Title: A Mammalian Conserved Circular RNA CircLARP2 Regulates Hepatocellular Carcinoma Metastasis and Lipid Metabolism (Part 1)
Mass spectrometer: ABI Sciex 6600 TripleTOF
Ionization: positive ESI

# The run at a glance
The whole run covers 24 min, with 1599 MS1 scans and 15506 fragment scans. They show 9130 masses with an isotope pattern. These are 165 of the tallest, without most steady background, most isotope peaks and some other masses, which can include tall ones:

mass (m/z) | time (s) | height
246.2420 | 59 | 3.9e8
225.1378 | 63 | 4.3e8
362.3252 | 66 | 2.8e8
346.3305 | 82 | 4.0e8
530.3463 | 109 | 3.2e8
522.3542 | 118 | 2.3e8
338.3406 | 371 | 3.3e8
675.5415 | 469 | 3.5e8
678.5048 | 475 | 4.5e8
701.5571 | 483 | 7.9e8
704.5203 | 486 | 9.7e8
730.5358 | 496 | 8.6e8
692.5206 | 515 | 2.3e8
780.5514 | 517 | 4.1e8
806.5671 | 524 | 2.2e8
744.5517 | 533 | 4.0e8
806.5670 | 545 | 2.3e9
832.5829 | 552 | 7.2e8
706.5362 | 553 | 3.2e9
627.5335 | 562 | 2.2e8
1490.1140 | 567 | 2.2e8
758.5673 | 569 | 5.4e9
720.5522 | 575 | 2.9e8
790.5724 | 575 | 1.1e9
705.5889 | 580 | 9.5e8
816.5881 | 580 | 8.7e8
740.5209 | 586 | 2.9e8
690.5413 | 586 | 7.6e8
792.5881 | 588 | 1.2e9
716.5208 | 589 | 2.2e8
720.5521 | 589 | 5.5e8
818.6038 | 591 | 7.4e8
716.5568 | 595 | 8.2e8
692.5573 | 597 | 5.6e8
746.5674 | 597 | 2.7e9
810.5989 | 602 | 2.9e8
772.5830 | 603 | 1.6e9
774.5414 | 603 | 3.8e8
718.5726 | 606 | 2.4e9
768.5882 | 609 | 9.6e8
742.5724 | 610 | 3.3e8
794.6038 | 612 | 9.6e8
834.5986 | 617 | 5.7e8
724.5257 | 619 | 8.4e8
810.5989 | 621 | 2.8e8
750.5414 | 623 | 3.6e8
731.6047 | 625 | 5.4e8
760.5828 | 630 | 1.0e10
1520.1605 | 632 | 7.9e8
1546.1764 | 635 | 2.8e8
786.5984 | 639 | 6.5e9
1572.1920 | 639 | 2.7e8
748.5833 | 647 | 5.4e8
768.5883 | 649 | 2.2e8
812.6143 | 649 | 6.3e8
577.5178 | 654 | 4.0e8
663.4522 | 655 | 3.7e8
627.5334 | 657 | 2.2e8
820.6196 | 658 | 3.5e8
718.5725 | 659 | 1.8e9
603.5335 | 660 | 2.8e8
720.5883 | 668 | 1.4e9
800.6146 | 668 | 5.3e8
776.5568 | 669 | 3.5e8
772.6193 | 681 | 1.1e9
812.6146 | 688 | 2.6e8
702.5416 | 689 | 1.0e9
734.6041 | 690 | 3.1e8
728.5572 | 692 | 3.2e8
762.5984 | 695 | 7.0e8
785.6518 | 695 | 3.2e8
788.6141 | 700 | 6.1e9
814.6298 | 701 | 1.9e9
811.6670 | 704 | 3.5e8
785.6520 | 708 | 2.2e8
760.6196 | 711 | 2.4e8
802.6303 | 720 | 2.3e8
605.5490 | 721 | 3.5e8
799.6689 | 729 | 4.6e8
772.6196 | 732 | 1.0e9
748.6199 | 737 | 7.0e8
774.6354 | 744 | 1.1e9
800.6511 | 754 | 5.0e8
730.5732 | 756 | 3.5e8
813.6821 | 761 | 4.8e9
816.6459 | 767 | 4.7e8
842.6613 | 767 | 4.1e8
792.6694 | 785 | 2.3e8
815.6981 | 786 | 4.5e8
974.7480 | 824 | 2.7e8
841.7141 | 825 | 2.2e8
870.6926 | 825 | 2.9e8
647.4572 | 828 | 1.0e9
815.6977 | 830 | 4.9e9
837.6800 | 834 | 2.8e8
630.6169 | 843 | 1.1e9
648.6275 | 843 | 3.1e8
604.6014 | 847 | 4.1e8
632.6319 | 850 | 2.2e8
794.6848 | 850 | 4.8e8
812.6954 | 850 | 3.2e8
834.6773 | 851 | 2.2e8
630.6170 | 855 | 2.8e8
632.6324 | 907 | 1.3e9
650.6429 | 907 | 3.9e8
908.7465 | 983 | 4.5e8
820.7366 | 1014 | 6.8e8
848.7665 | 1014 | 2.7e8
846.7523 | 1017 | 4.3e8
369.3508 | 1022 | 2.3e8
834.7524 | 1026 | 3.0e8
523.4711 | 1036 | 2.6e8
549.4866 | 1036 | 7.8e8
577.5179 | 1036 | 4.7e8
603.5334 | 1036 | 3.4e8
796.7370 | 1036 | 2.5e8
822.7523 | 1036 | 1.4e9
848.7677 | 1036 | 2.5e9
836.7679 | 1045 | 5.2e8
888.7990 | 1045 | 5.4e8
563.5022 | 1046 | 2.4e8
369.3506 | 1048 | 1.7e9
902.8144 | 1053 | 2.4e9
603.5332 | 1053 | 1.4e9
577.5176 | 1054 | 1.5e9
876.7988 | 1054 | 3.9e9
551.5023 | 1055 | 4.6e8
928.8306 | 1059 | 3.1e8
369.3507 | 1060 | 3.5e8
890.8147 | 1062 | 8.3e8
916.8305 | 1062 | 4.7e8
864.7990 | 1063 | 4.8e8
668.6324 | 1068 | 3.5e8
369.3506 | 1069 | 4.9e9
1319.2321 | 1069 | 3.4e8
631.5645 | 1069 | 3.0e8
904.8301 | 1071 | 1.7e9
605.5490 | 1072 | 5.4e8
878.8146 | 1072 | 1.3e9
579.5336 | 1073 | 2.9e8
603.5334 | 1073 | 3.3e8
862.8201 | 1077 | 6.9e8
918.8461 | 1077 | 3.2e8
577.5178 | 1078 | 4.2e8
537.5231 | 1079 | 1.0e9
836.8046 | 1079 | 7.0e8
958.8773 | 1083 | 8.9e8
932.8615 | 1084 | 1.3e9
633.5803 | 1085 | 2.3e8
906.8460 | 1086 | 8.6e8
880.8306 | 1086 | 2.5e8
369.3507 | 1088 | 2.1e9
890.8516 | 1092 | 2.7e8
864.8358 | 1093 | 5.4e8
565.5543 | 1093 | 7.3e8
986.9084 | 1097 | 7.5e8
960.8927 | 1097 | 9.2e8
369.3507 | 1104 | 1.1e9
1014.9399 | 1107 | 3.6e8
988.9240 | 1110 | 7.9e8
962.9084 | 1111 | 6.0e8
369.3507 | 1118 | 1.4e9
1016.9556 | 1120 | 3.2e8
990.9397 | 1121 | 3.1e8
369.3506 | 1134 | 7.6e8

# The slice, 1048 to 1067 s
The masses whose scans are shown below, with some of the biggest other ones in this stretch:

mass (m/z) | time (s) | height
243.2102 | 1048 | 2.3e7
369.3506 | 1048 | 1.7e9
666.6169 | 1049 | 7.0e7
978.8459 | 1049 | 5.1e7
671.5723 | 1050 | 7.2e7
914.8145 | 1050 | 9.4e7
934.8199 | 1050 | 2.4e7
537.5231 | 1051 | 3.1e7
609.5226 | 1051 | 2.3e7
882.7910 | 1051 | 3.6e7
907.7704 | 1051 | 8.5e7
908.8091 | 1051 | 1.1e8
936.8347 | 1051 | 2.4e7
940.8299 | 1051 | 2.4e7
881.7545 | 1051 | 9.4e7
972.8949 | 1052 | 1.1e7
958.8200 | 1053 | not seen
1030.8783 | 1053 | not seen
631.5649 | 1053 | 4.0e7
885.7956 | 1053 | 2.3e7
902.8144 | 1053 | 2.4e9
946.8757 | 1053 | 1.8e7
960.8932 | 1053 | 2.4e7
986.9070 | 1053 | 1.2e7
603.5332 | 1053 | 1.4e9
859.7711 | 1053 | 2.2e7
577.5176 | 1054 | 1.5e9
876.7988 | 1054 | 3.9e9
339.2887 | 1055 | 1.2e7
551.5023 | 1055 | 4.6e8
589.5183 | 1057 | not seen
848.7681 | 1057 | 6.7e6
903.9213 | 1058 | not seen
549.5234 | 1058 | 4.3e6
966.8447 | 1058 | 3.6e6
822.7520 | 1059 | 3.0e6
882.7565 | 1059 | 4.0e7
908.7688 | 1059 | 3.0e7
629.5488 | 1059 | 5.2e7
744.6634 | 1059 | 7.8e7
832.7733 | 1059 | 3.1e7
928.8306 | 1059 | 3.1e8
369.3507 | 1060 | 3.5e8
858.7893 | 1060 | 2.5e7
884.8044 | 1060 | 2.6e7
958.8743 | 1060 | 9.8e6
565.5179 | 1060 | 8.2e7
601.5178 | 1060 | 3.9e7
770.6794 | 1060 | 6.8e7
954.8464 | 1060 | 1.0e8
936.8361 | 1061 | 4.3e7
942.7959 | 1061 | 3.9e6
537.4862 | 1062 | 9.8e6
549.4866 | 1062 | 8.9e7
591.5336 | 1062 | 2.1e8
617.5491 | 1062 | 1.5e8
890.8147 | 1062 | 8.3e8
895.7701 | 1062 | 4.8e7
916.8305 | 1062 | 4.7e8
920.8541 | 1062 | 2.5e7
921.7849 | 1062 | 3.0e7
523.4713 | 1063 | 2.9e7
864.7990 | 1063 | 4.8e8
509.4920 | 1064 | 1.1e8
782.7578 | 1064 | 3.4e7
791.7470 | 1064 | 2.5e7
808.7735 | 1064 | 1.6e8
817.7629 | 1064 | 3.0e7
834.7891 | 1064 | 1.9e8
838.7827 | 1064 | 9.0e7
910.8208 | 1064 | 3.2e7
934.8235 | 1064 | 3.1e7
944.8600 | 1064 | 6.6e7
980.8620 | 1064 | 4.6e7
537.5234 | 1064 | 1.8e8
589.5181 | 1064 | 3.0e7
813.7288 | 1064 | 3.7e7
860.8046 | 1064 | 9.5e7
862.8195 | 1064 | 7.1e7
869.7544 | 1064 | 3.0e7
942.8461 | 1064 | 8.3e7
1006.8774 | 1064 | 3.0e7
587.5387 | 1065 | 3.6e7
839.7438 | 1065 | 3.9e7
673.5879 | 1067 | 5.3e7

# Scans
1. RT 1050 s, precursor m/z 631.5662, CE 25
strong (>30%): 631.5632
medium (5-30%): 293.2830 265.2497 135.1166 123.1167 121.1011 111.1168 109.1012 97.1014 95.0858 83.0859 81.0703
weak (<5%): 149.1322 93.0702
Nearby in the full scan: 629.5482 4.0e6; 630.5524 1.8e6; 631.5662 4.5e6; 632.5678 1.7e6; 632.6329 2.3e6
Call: The ion is C41H75O4+. (p = 0.91). Likely class: Glycerolipids. This scan alone may not settle the call.
Fragment ions:
- 81.0703 = C6H9+
- 83.0859 = C6H11+
- 93.0702 = C7H9+
- 95.0858 = C7H11+
- 97.1014 = C7H13+
- 109.1012 = C8H13+
- 111.1168 = C8H15+
- 121.1011 = C9H13+
- 123.1167 = C9H15+
- 135.1166 = C10H15+
- 149.1322 = C11H17+
- 631.5632 = C41H75O4+ precursor

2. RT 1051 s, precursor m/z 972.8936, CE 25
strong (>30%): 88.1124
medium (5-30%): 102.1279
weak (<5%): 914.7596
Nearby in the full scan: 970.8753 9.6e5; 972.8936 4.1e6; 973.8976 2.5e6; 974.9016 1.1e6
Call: Tentative composition C62H118NO6+. (p = 0.59)

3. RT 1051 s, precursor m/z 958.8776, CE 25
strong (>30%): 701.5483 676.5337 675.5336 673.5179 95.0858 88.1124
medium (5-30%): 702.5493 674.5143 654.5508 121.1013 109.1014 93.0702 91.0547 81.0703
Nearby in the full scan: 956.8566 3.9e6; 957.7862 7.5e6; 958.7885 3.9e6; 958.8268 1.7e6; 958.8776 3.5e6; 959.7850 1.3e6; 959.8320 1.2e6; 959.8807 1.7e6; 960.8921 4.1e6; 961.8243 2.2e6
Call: Tentative composition C61H116NO6+. The spectrum may be mixed.

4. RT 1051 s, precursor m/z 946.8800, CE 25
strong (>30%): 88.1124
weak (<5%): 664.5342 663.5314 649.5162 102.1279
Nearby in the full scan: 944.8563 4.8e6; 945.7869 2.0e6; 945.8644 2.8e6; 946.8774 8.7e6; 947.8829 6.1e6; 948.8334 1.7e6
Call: Tentative composition C60H116NO6+. This scan alone may not settle the call. (p = 0.82)

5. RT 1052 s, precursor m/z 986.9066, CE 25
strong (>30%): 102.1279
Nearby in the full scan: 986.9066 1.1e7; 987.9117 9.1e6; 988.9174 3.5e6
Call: Tentative composition C63H120NO6+. (p = 0.83) Likely class: Glycerolipids.

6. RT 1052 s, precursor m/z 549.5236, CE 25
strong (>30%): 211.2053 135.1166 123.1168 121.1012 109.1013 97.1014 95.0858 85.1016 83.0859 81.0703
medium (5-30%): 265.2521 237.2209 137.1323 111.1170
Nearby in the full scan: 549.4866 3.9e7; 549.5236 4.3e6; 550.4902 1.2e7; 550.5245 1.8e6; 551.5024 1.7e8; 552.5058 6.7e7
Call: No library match. Ranked ion formulas (unconfirmed): C36H69O3+, score 0.91. Assuming C36H69O3+: fragments: 265.2521 C18H33O+, 237.2209 C16H29O+, 211.2053 C14H27O+, 137.1323 C10H17+, 135.1166 C10H15+, 123.1168 C9H15+, 121.1012 C9H13+, 111.1170 C8H15+, 109.1013 C8H13+, 97.1014 C7H13+, 95.0858 C7H11+, 85.1016 C6H13+, 83.0859 C6H11+, 81.0703 C6H9+. The spectrum may be mixed.

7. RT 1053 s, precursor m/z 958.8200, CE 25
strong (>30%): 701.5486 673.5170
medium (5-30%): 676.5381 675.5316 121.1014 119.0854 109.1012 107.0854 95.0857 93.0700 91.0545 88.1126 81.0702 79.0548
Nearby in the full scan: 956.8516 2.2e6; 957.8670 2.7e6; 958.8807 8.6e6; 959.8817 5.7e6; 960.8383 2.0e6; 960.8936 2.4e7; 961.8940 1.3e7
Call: Tentative composition C63H108NO5+.
Fragment ions:
- 79.0548 = C6H7+
- 81.0702 = C6H9+
- 91.0545 = C7H7+
- 93.0700 = C7H9+
- 95.0857 = C7H11+
- 107.0854 = C8H11+
- 109.1012 = C8H13+
- 119.0854 = C9H11+
- 121.1014 = C9H13+
- 701.5486 = C47H73O4+

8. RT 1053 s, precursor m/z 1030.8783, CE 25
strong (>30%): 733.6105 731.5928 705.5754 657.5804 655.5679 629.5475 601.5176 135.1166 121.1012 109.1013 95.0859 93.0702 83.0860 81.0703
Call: The ion is C67H116NO6+. (p = 0.93). Likely class: Glycerolipids.
Fragment ions:
- 81.0703 = C6H9+
- 83.0860 = C6H11+
- 93.0702 = C7H9+
- 95.0859 = C7H11+
- 109.1013 = C8H13+
- 121.1012 = C9H13+
- 135.1166 = C10H15+
- 601.5176 = C39H69O4+
- 655.5679 = C43H75O4+
- 657.5804 = C43H77O4+

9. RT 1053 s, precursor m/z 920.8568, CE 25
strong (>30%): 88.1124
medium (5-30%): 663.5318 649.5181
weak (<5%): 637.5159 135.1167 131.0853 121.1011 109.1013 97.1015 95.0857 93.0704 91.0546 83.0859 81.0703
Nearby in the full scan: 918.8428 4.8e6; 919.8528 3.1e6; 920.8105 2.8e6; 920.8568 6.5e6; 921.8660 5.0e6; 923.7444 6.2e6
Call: Tentative composition C58H112NO6+. The selected precursor is its M+2 isotope peak. (p = 0.53)

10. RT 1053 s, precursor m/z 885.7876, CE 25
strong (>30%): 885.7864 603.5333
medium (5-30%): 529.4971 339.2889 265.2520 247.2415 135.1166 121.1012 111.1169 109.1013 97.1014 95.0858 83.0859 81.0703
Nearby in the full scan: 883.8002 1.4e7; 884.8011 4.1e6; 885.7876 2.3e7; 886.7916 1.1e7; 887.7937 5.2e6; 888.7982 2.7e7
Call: Likely formula C57H104O6 ([M+H]+, ion C57H105O6+). (p = 0.90). Likely class: Glycerolipids.
Fragment ions:
- 81.0703 = C6H9+
- 83.0859 = C6H11+
- 95.0858 = C7H11+
- 97.1014 = C7H13+
- 109.1013 = C8H13+
- 111.1169 = C8H15+
- 121.1012 = C9H13+
- 135.1166 = C10H15+
- 247.2415 = C18H31+
- 265.2520 = C18H33O+
- 339.2889 = C21H39O3+
- 529.4971 = C36H65O2+
- 603.5333 = C39H71O4+
- 885.7864 = C57H105O6+ precursor

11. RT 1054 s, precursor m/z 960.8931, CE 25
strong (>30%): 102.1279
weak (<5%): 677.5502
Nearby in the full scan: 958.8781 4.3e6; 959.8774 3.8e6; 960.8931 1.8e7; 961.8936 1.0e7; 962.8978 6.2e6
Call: Tentative composition C61H118NO6+. (p = 0.59)

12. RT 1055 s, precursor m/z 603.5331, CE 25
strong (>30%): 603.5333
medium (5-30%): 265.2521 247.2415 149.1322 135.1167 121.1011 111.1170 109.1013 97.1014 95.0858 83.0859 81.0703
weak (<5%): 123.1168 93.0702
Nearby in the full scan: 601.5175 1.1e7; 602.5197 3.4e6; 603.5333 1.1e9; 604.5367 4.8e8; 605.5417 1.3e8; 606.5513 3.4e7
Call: The ion is C39H71O4+. (p = 1.00). Likely class: Glycerolipids.
Fragment ions:
- 81.0703 = C6H9+
- 83.0859 = C6H11+
- 93.0702 = C7H9+
- 95.0858 = C7H11+
- 97.1014 = C7H13+
- 109.1013 = C8H13+
- 111.1170 = C8H15+
- 121.1011 = C9H13+
- 123.1168 = C9H15+
- 135.1167 = C10H15+
- 149.1322 = C11H17+
- 247.2415 = C18H31+
- 265.2521 = C18H33O+
- 603.5333 = C39H71O4+ precursor

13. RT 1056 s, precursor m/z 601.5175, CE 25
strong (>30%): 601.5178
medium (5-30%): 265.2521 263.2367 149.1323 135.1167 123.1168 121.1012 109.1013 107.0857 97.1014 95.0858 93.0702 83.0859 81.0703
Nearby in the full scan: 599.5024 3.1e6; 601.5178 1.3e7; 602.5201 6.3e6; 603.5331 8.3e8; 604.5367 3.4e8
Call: The ion is C39H69O4+. (p = 1.00). Likely class: Glycerolipids.
Fragment ions:
- 81.0703 = C6H9+
- 83.0859 = C6H11+
- 93.0702 = C7H9+
- 95.0858 = C7H11+
- 97.1014 = C7H13+
- 107.0857 = C8H11+
- 109.1013 = C8H13+
- 121.1012 = C9H13+
- 123.1168 = C9H15+
- 135.1167 = C10H15+
- 149.1323 = C11H17+
- 263.2367 = C18H31O+
- 265.2521 = C18H33O+
- 601.5178 = C39H69O4+ precursor

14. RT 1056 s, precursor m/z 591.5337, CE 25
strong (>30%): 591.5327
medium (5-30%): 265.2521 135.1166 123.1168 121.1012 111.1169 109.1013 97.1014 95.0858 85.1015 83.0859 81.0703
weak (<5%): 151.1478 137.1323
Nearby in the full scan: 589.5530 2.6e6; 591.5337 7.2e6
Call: The ion is C38H71O4+. (p = 1.00). Likely class: Glycerolipids.
Fragment ions:
- 81.0703 = C6H9+
- 83.0859 = C6H11+
- 85.1015 = C6H13+
- 95.0858 = C7H11+
- 97.1014 = C7H13+
- 109.1013 = C8H13+
- 111.1169 = C8H15+
- 121.1012 = C9H13+
- 123.1168 = C9H15+
- 135.1166 = C10H15+
- 137.1323 = C10H17+
- 151.1478 = C11H19+
- 265.2521 = C18H33O+
- 591.5327 = C38H71O4+ precursor

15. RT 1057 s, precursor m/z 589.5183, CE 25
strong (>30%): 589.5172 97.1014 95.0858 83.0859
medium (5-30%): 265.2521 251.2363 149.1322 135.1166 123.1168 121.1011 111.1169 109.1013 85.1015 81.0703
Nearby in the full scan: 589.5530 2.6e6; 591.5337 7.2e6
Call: The ion is C38H69O4+. (p = 0.99).
Fragment ions:
- 81.0703 = C6H9+
- 83.0859 = C6H11+
- 85.1015 = C6H13+
- 95.0858 = C7H11+
- 97.1014 = C7H13+
- 109.1013 = C8H13+
- 111.1169 = C8H15+
- 121.1011 = C9H13+
- 123.1168 = C9H15+
- 135.1166 = C10H15+
- 149.1322 = C11H17+
- 251.2363 = C17H31O+
- 265.2521 = C18H33O+
- 589.5172 = C38H69O4+ precursor

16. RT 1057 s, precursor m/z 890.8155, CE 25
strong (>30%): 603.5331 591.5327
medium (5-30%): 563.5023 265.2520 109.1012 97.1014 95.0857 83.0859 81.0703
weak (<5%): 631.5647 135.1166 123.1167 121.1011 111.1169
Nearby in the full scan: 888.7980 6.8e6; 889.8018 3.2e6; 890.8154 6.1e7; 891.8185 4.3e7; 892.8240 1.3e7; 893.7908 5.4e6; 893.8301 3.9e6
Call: triacylglycerol; TG 53:2; C56H104O6; [M+NH4]+.
Fragment ions:
- 81.0703 = C6H9+
- 83.0859 = C6H11+
- 95.0857 = C7H11+
- 97.1014 = C7H13+
- 109.1012 = C8H13+
- 265.2520 = C18H33O+
- 563.5023 = C36H67O4+

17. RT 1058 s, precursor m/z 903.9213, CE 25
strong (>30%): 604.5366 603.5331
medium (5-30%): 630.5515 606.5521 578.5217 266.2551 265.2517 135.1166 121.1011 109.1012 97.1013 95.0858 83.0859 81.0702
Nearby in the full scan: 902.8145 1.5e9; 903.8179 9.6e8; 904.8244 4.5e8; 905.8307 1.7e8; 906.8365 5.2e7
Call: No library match. No formula scored well. Fragments with one fitting formula: 135.1166 C10H15+, 121.1011 C9H13+, 109.1012 C8H13+, 97.1013 C7H13+, 95.0858 C7H11+, 83.0859 C6H11+, 81.0702 C6H9+.

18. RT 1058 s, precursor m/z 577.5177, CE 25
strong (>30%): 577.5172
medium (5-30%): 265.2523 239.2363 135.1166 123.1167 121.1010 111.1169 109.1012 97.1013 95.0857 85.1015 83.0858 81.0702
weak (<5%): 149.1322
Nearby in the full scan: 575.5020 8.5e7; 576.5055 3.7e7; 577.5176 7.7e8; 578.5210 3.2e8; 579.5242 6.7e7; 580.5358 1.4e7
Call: The ion is C37H69O4+. (p = 1.00). Likely class: Glycerolipids.
Fragment ions:
- 81.0702 = C6H9+
- 83.0858 = C6H11+
- 85.1015 = C6H13+
- 95.0857 = C7H11+
- 97.1013 = C7H13+
- 109.1012 = C8H13+
- 111.1169 = C8H15+
- 121.1010 = C9H13+
- 123.1167 = C9H15+
- 135.1166 = C10H15+
- 149.1322 = C11H17+
- 239.2363 = C16H31O+
- 265.2523 = C18H33O+
- 577.5172 = C37H69O4+ precursor

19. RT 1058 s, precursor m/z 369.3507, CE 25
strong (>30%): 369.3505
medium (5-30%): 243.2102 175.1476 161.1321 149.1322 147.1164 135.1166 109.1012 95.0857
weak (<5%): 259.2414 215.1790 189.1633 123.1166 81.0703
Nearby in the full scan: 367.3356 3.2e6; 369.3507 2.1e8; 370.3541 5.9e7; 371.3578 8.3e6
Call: The ion is C27H45+. (p = 1.00). Likely class: Steroids and steroid derivatives. May be an in-source fragment.
Fragment ions:
- 81.0703 = C6H9+
- 95.0857 = C7H11+
- 109.1012 = C8H13+
- 123.1166 = C9H15+
- 135.1166 = C10H15+
- 147.1164 = C11H15+
- 149.1322 = C11H17+
- 161.1321 = C12H17+
- 175.1476 = C13H19+
- 189.1633 = C14H21+
- 215.1790 = C16H23+
- 243.2102 = C18H27+
- 259.2414 = C19H31+
- 369.3505 = C27H45+ precursor

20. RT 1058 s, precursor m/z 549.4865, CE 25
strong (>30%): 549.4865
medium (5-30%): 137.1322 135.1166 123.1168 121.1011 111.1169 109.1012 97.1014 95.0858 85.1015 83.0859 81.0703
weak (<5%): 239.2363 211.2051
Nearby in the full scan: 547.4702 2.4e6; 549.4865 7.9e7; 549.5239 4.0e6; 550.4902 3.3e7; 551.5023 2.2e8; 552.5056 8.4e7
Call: The ion is C35H65O4+. (p = 1.00).
Fragment ions:
- 81.0703 = C6H9+
- 83.0859 = C6H11+
- 85.1015 = C6H13+
- 95.0858 = C7H11+
- 97.1014 = C7H13+
- 109.1012 = C8H13+
- 111.1169 = C8H15+
- 121.1011 = C9H13+
- 123.1168 = C9H15+
- 135.1166 = C10H15+
- 137.1322 = C10H17+
- 211.2051 = C14H27O+
- 239.2363 = C16H31O+
- 549.4865 = C35H65O4+ precursor

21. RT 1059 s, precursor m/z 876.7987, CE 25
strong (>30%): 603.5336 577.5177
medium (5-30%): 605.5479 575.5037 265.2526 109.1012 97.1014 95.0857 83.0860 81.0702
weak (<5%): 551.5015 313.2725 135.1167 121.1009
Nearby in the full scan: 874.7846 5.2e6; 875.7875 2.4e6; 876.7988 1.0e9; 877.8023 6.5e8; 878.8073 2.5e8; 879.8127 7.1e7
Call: Level 3: TG 52:2 | C55H102O6 | [M+NH4]+.
Fragment ions:
- 81.0702 = C6H9+
- 83.0860 = C6H11+
- 95.0857 = C7H11+
- 97.1014 = C7H13+
- 109.1012 = C8H13+
- 121.1009 = C9H13+
- 135.1167 = C10H15+
- 265.2526 = C18H33O+
- 575.5037 = C37H67O4+
- 577.5177 = C37H69O4+
- 603.5336 = C39H71O4+

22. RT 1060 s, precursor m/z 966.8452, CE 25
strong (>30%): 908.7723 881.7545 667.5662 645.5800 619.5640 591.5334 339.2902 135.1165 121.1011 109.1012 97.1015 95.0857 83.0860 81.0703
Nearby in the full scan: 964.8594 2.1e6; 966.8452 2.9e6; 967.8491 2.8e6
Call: The ion is C62H112NO6+. (p = 0.98). Likely class: Glycerolipids.
Fragment ions:
- 81.0703 = C6H9+
- 83.0860 = C6H11+
- 95.0857 = C7H11+
- 97.1015 = C7H13+
- 109.1012 = C8H13+
- 121.1011 = C9H13+
- 135.1165 = C10H15+
- 339.2902 = C21H39O3+
- 591.5334 = C38H71O4+
- 645.5800 = C42H77O4+
- 667.5662 = C44H75O4+
- 908.7723 = C58H102NO6+ (loss of C4H10)

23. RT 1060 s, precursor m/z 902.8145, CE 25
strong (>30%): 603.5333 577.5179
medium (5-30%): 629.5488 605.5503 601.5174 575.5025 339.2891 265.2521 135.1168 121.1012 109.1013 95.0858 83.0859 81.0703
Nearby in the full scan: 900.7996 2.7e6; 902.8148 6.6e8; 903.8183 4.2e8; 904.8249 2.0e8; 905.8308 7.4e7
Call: triacylglycerol; TG 54:3; C57H104O6; [M+NH4]+. Sum composition; the individual chains are not resolved.
Fragment ions:
- 81.0703 = C6H9+
- 83.0859 = C6H11+
- 95.0858 = C7H11+
- 109.1013 = C8H13+
- 121.1012 = C9H13+
- 135.1168 = C10H15+
- 265.2521 = C18H33O+
- 339.2891 = C21H39O3+
- 575.5025 = C37H67O4+
- 577.5179 = C37H69O4+
- 603.5333 = C39H71O4+
- 605.5503 = C39H73O4+
- 629.5488 = C41H73O4+

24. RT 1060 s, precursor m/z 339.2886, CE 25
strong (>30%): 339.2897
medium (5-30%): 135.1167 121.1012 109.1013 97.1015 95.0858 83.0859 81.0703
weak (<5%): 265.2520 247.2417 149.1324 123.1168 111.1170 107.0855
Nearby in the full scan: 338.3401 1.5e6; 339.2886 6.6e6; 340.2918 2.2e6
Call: The ion is C21H39O3+. (p = 1.00). Likely class: Glycerolipids. May be an in-source fragment.
Fragment ions:
- 81.0703 = C6H9+
- 83.0859 = C6H11+
- 95.0858 = C7H11+
- 97.1015 = C7H13+
- 107.0855 = C8H11+
- 109.1013 = C8H13+
- 111.1170 = C8H15+
- 121.1012 = C9H13+
- 123.1168 = C9H15+
- 135.1167 = C10H15+
- 149.1324 = C11H17+
- 247.2417 = C18H31+ (loss of C3H8O3)
- 265.2520 = C18H33O+ (loss of C3H6O2)
- 339.2897 = C21H39O3+ precursor

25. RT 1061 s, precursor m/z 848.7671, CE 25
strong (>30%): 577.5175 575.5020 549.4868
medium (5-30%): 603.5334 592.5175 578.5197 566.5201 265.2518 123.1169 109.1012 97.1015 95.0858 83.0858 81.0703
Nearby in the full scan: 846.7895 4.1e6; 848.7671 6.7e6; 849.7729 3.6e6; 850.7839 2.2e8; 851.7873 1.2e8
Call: Level 3: TG 50:2 | C53H98O6 | [M+NH4]+.
Fragment ions:
- 81.0703 = C6H9+
- 83.0858 = C6H11+
- 95.0858 = C7H11+
- 97.1015 = C7H13+
- 109.1012 = C8H13+
- 123.1169 = C9H15+
- 549.4868 = C35H65O4+
- 575.5020 = C37H67O4+
- 603.5334 = C39H71O4+

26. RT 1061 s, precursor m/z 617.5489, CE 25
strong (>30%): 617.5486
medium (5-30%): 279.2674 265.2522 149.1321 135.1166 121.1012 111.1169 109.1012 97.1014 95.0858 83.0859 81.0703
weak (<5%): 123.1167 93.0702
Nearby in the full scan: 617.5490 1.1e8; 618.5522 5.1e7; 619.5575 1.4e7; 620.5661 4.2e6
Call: The ion is C40H73O4+. (p = 0.99). Likely class: Glycerolipids.
Fragment ions:
- 81.0703 = C6H9+
- 83.0859 = C6H11+
- 93.0702 = C7H9+
- 95.0858 = C7H11+
- 97.1014 = C7H13+
- 109.1012 = C8H13+
- 111.1169 = C8H15+
- 121.1012 = C9H13+
- 123.1167 = C9H15+
- 135.1166 = C10H15+
- 149.1321 = C11H17+
- 265.2522 = C18H33O+
- 617.5486 = C40H73O4+ precursor

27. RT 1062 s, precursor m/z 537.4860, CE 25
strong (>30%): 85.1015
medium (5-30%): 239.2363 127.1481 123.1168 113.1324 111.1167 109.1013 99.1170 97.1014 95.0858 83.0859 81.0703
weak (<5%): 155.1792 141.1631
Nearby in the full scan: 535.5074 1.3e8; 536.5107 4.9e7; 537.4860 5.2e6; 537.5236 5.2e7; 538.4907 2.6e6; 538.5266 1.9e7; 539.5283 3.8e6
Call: The ion is C34H65O4+. (p = 0.98).
Fragment ions:
- 81.0703 = C6H9+
- 83.0859 = C6H11+
- 85.1015 = C6H13+
- 95.0858 = C7H11+
- 97.1014 = C7H13+
- 99.1170 = C7H15+
- 109.1013 = C8H13+
- 111.1167 = C8H15+
- 113.1324 = C8H17+
- 123.1168 = C9H15+
- 127.1481 = C9H19+
- 141.1631 = C10H21+
- 239.2363 = C16H31O+

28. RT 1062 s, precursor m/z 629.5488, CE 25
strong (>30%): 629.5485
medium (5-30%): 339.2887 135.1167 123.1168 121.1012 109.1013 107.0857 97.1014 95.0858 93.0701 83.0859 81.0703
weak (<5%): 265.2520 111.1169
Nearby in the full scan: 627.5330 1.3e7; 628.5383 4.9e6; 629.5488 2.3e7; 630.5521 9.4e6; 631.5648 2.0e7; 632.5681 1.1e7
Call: The ion is C41H73O4+. (p = 0.99).
Fragment ions:
- 81.0703 = C6H9+
- 83.0859 = C6H11+
- 93.0701 = C7H9+
- 95.0858 = C7H11+
- 97.1014 = C7H13+
- 107.0857 = C8H11+
- 109.1013 = C8H13+
- 111.1169 = C8H15+
- 121.1012 = C9H13+
- 123.1168 = C9H15+
- 135.1167 = C10H15+
- 265.2520 = C18H33O+
- 339.2887 = C21H39O3+
- 629.5485 = C41H73O4+ precursor

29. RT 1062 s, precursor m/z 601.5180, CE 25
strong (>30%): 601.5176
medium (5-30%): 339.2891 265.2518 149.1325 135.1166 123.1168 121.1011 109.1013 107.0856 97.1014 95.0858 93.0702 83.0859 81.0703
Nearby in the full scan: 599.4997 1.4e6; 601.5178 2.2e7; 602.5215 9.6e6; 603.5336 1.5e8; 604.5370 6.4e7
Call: The ion is C39H69O4+. (p = 1.00). Likely class: Glycerolipids.
Fragment ions:
- 81.0703 = C6H9+
- 83.0859 = C6H11+
- 93.0702 = C7H9+
- 95.0858 = C7H11+
- 97.1014 = C7H13+
- 107.0856 = C8H11+
- 109.1013 = C8H13+
- 121.1011 = C9H13+
- 123.1168 = C9H15+
- 135.1166 = C10H15+
- 149.1325 = C11H17+
- 265.2518 = C18H33O+
- 339.2891 = C21H39O3+
- 601.5176 = C39H69O4+ precursor

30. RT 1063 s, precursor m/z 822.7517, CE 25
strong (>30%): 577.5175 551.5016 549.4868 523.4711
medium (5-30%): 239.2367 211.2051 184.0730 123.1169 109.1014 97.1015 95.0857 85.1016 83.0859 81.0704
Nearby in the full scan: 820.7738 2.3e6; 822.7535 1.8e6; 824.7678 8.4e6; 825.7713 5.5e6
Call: [M+NH4]+ of TG 48:1, C51H96O6 (rule-based lipid annotation).
Fragment ions:
- 81.0704 = C6H9+
- 83.0859 = C6H11+
- 85.1016 = C6H13+
- 95.0857 = C7H11+
- 97.1015 = C7H13+
- 109.1014 = C8H13+
- 123.1169 = C9H15+
- 211.2051 = C14H27O+
- 239.2367 = C16H31O+
- 523.4711 = C33H63O4+
- 549.4868 = C35H65O4+

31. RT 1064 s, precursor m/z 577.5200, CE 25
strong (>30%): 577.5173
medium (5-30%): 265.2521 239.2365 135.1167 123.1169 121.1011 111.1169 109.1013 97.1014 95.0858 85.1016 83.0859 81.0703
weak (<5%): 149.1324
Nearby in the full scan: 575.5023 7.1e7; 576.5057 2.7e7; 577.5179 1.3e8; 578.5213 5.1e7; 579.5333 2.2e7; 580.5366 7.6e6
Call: Appears at about the same time as scan 21, which has this ion among its fragments, so it may be a piece formed before the scan. Without that clue: The ion is C37H69O4+. (p = 1.00). Likely class: Glycerolipids.
Fragment ions:
- 81.0703 = C6H9+
- 83.0859 = C6H11+
- 85.1016 = C6H13+
- 95.0858 = C7H11+
- 97.1014 = C7H13+
- 109.1013 = C8H13+
- 111.1169 = C8H15+
- 121.1011 = C9H13+
- 123.1169 = C9H15+
- 135.1167 = C10H15+
- 149.1324 = C11H17+
- 239.2365 = C16H31O+
- 265.2521 = C18H33O+
- 577.5173 = C37H69O4+ precursor

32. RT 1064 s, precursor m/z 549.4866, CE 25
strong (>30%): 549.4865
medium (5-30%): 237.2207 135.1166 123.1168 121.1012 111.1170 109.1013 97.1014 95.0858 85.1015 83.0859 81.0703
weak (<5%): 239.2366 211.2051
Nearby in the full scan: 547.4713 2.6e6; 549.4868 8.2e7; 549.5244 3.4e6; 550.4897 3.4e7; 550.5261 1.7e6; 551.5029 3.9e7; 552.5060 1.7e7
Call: The ion is C35H65O4+. (p = 1.00). Likely class: Glycerolipids.
Fragment ions:
- 81.0703 = C6H9+
- 83.0859 = C6H11+
- 85.1015 = C6H13+
- 95.0858 = C7H11+
- 97.1014 = C7H13+
- 109.1013 = C8H13+
- 111.1170 = C8H15+
- 121.1012 = C9H13+
- 123.1168 = C9H15+
- 135.1166 = C10H15+
- 211.2051 = C14H27O+
- 237.2207 = C16H29O+
- 239.2366 = C16H31O+
- 549.4865 = C35H65O4+ precursor

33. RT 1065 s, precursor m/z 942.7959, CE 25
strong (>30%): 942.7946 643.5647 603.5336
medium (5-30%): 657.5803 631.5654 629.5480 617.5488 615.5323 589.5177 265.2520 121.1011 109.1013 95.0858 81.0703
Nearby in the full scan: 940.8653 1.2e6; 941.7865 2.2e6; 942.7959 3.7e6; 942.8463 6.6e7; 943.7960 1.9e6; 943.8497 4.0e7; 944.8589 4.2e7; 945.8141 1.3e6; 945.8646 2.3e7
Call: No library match. No formula scored well. Fragments with one fitting formula: 121.1011 C9H13+, 109.1013 C8H13+, 95.0858 C7H11+, 81.0703 C6H9+. The spectrum may be mixed.

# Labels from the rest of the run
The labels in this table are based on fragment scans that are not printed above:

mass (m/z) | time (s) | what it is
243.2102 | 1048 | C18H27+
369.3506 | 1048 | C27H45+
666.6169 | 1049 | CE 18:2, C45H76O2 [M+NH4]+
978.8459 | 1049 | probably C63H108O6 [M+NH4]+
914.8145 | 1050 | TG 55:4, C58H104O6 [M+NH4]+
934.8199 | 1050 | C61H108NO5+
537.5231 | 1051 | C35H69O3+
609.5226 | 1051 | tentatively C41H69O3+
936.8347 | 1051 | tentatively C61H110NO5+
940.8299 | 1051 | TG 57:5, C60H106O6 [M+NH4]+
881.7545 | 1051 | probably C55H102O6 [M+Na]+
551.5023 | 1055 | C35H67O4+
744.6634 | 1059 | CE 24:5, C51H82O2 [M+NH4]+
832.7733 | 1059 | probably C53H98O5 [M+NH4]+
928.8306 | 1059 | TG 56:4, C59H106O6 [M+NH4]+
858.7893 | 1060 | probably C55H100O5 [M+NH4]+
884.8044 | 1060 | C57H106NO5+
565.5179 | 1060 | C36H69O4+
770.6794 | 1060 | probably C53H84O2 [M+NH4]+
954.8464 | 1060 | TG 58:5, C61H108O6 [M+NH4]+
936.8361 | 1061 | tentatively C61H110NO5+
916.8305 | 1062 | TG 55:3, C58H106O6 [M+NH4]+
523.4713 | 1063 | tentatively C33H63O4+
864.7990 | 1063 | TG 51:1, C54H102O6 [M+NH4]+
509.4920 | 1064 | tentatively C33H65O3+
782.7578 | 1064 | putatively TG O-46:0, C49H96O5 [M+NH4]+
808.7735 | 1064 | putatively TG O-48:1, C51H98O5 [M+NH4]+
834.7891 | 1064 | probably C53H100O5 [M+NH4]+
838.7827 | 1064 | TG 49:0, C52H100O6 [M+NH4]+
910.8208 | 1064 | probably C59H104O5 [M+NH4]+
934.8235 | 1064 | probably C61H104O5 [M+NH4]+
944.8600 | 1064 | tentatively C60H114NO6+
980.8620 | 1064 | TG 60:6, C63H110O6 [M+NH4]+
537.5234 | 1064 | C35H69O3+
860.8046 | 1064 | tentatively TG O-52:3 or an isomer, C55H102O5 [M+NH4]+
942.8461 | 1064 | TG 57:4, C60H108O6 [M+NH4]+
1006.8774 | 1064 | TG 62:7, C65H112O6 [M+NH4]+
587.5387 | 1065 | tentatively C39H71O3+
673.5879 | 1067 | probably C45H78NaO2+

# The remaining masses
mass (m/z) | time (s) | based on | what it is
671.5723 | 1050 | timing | probably [M+Na]+ of the molecule that gives 666.6169 (CE 18:2)
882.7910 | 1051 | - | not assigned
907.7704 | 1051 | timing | probably [M+Na]+ of the molecule that gives 902.8144 (TG 54:3)
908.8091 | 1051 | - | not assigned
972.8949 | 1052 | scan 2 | tentatively C62H118NO6+
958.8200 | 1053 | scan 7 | tentatively C63H108NO5+ (not in the survey scan, so doubtful)
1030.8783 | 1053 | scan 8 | C67H116NO6+ (not in the survey scan, so doubtful)
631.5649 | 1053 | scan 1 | probably C41H75O4+
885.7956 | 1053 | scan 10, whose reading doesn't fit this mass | not assigned
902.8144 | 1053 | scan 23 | TG 54:3, C57H104O6 [M+NH4]+
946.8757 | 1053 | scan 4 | tentatively C60H116NO6+
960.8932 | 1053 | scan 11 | tentatively C61H118NO6+
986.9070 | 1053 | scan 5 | tentatively C63H120NO6+
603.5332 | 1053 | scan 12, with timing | C39H71O4+, probably an in-source fragment of the molecule that gives 876.7988 (TG 52:2)
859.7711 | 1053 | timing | probably [M+H]+ of the molecule that gives 876.7988 (TG 52:2)
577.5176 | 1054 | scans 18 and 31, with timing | C37H69O4+, probably an in-source fragment of the molecule that gives 876.7988 (TG 52:2)
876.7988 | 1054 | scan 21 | TG 52:2, C55H102O6 [M+NH4]+
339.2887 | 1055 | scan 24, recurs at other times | C21H39O3+ (perhaps background, or a peak's tail)
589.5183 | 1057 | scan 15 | C38H69O4+ (not in the survey scan, so doubtful)
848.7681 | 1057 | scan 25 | TG 50:2, C53H98O6 [M+NH4]+
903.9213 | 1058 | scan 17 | not assigned
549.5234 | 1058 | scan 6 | not assigned
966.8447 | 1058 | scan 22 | C62H112NO6+
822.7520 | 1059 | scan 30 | TG 48:1, C51H96O6 [M+NH4]+
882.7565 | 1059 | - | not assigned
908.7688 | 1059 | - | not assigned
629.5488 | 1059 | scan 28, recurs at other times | C41H73O4+ (perhaps background, or a peak's tail)
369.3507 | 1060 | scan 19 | C27H45+
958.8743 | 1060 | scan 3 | tentatively C61H116NO6+ (the spectrum may be mixed)
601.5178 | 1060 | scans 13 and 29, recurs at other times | C39H69O4+ (perhaps background, or a peak's tail)
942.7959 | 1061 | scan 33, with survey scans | probably an isotope peak of 941.7897
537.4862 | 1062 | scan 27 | C34H65O4+
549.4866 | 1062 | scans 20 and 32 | C35H65O4+
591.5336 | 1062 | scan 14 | C38H71O4+
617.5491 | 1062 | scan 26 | C40H73O4+
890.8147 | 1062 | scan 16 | TG 53:2, C56H104O6 [M+NH4]+
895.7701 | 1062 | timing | probably [M+Na]+ of the molecule that gives 890.8147 (TG 53:2)
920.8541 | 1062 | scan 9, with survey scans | probably an isotope peak of 916.8305
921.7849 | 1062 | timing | probably [M+Na]+ of the molecule that gives 916.8305 (TG 55:3)
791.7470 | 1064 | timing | probably [M+H]+ of the molecule that gives 808.7735 (putatively TG O-48:1)
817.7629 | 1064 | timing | probably [M+H]+ of the molecule that gives 834.7891 (C53H100O5)
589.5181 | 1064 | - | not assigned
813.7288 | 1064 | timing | probably [M+Na]+ of the molecule that gives 808.7735 (putatively TG O-48:1)
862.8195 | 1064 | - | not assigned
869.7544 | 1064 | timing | probably [M+Na]+ of the molecule that gives 864.7990 (TG 51:1)
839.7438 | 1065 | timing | probably [M+Na]+ of the molecule that gives 834.7891 (C53H100O5)

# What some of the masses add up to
- At 1049 s, 2 masses probably come from one molecule, CE 18:2 (C45H76O2): 666.6169 [M+NH4]+ and 671.5723 [M+Na]+.
- At 1053 s, 2 masses probably come from one molecule, TG 54:3 (C57H104O6): 902.8144 [M+NH4]+ and 907.7704 [M+Na]+.
- At 1054 s, 4 masses probably come from one molecule, TG 52:2 (C55H102O6): 876.7988 [M+NH4]+, 859.7711 [M+H]+, 577.5176 fragment and 603.5332 fragment.
- At 1062 s, 2 masses probably come from one molecule, TG 53:2 (C56H104O6): 890.8147 [M+NH4]+ and 895.7701 [M+Na]+.
- At 1062 s, 2 masses probably come from one molecule, TG 55:3 (C58H106O6): 916.8305 [M+NH4]+ and 921.7849 [M+Na]+.
- At 1063 s, 2 masses probably come from one molecule, TG 51:1 (C54H102O6): 864.7990 [M+NH4]+ and 869.7544 [M+Na]+.
- At 1064 s, 3 masses probably come from one molecule, putatively TG O-48:1 (C51H98O5): 808.7735 [M+NH4]+, 791.7470 [M+H]+ and 813.7288 [M+Na]+.
- At 1064 s, 3 masses probably come from one molecule, C53H100O5: 834.7891 [M+NH4]+, 817.7629 [M+H]+ and 839.7438 [M+Na]+.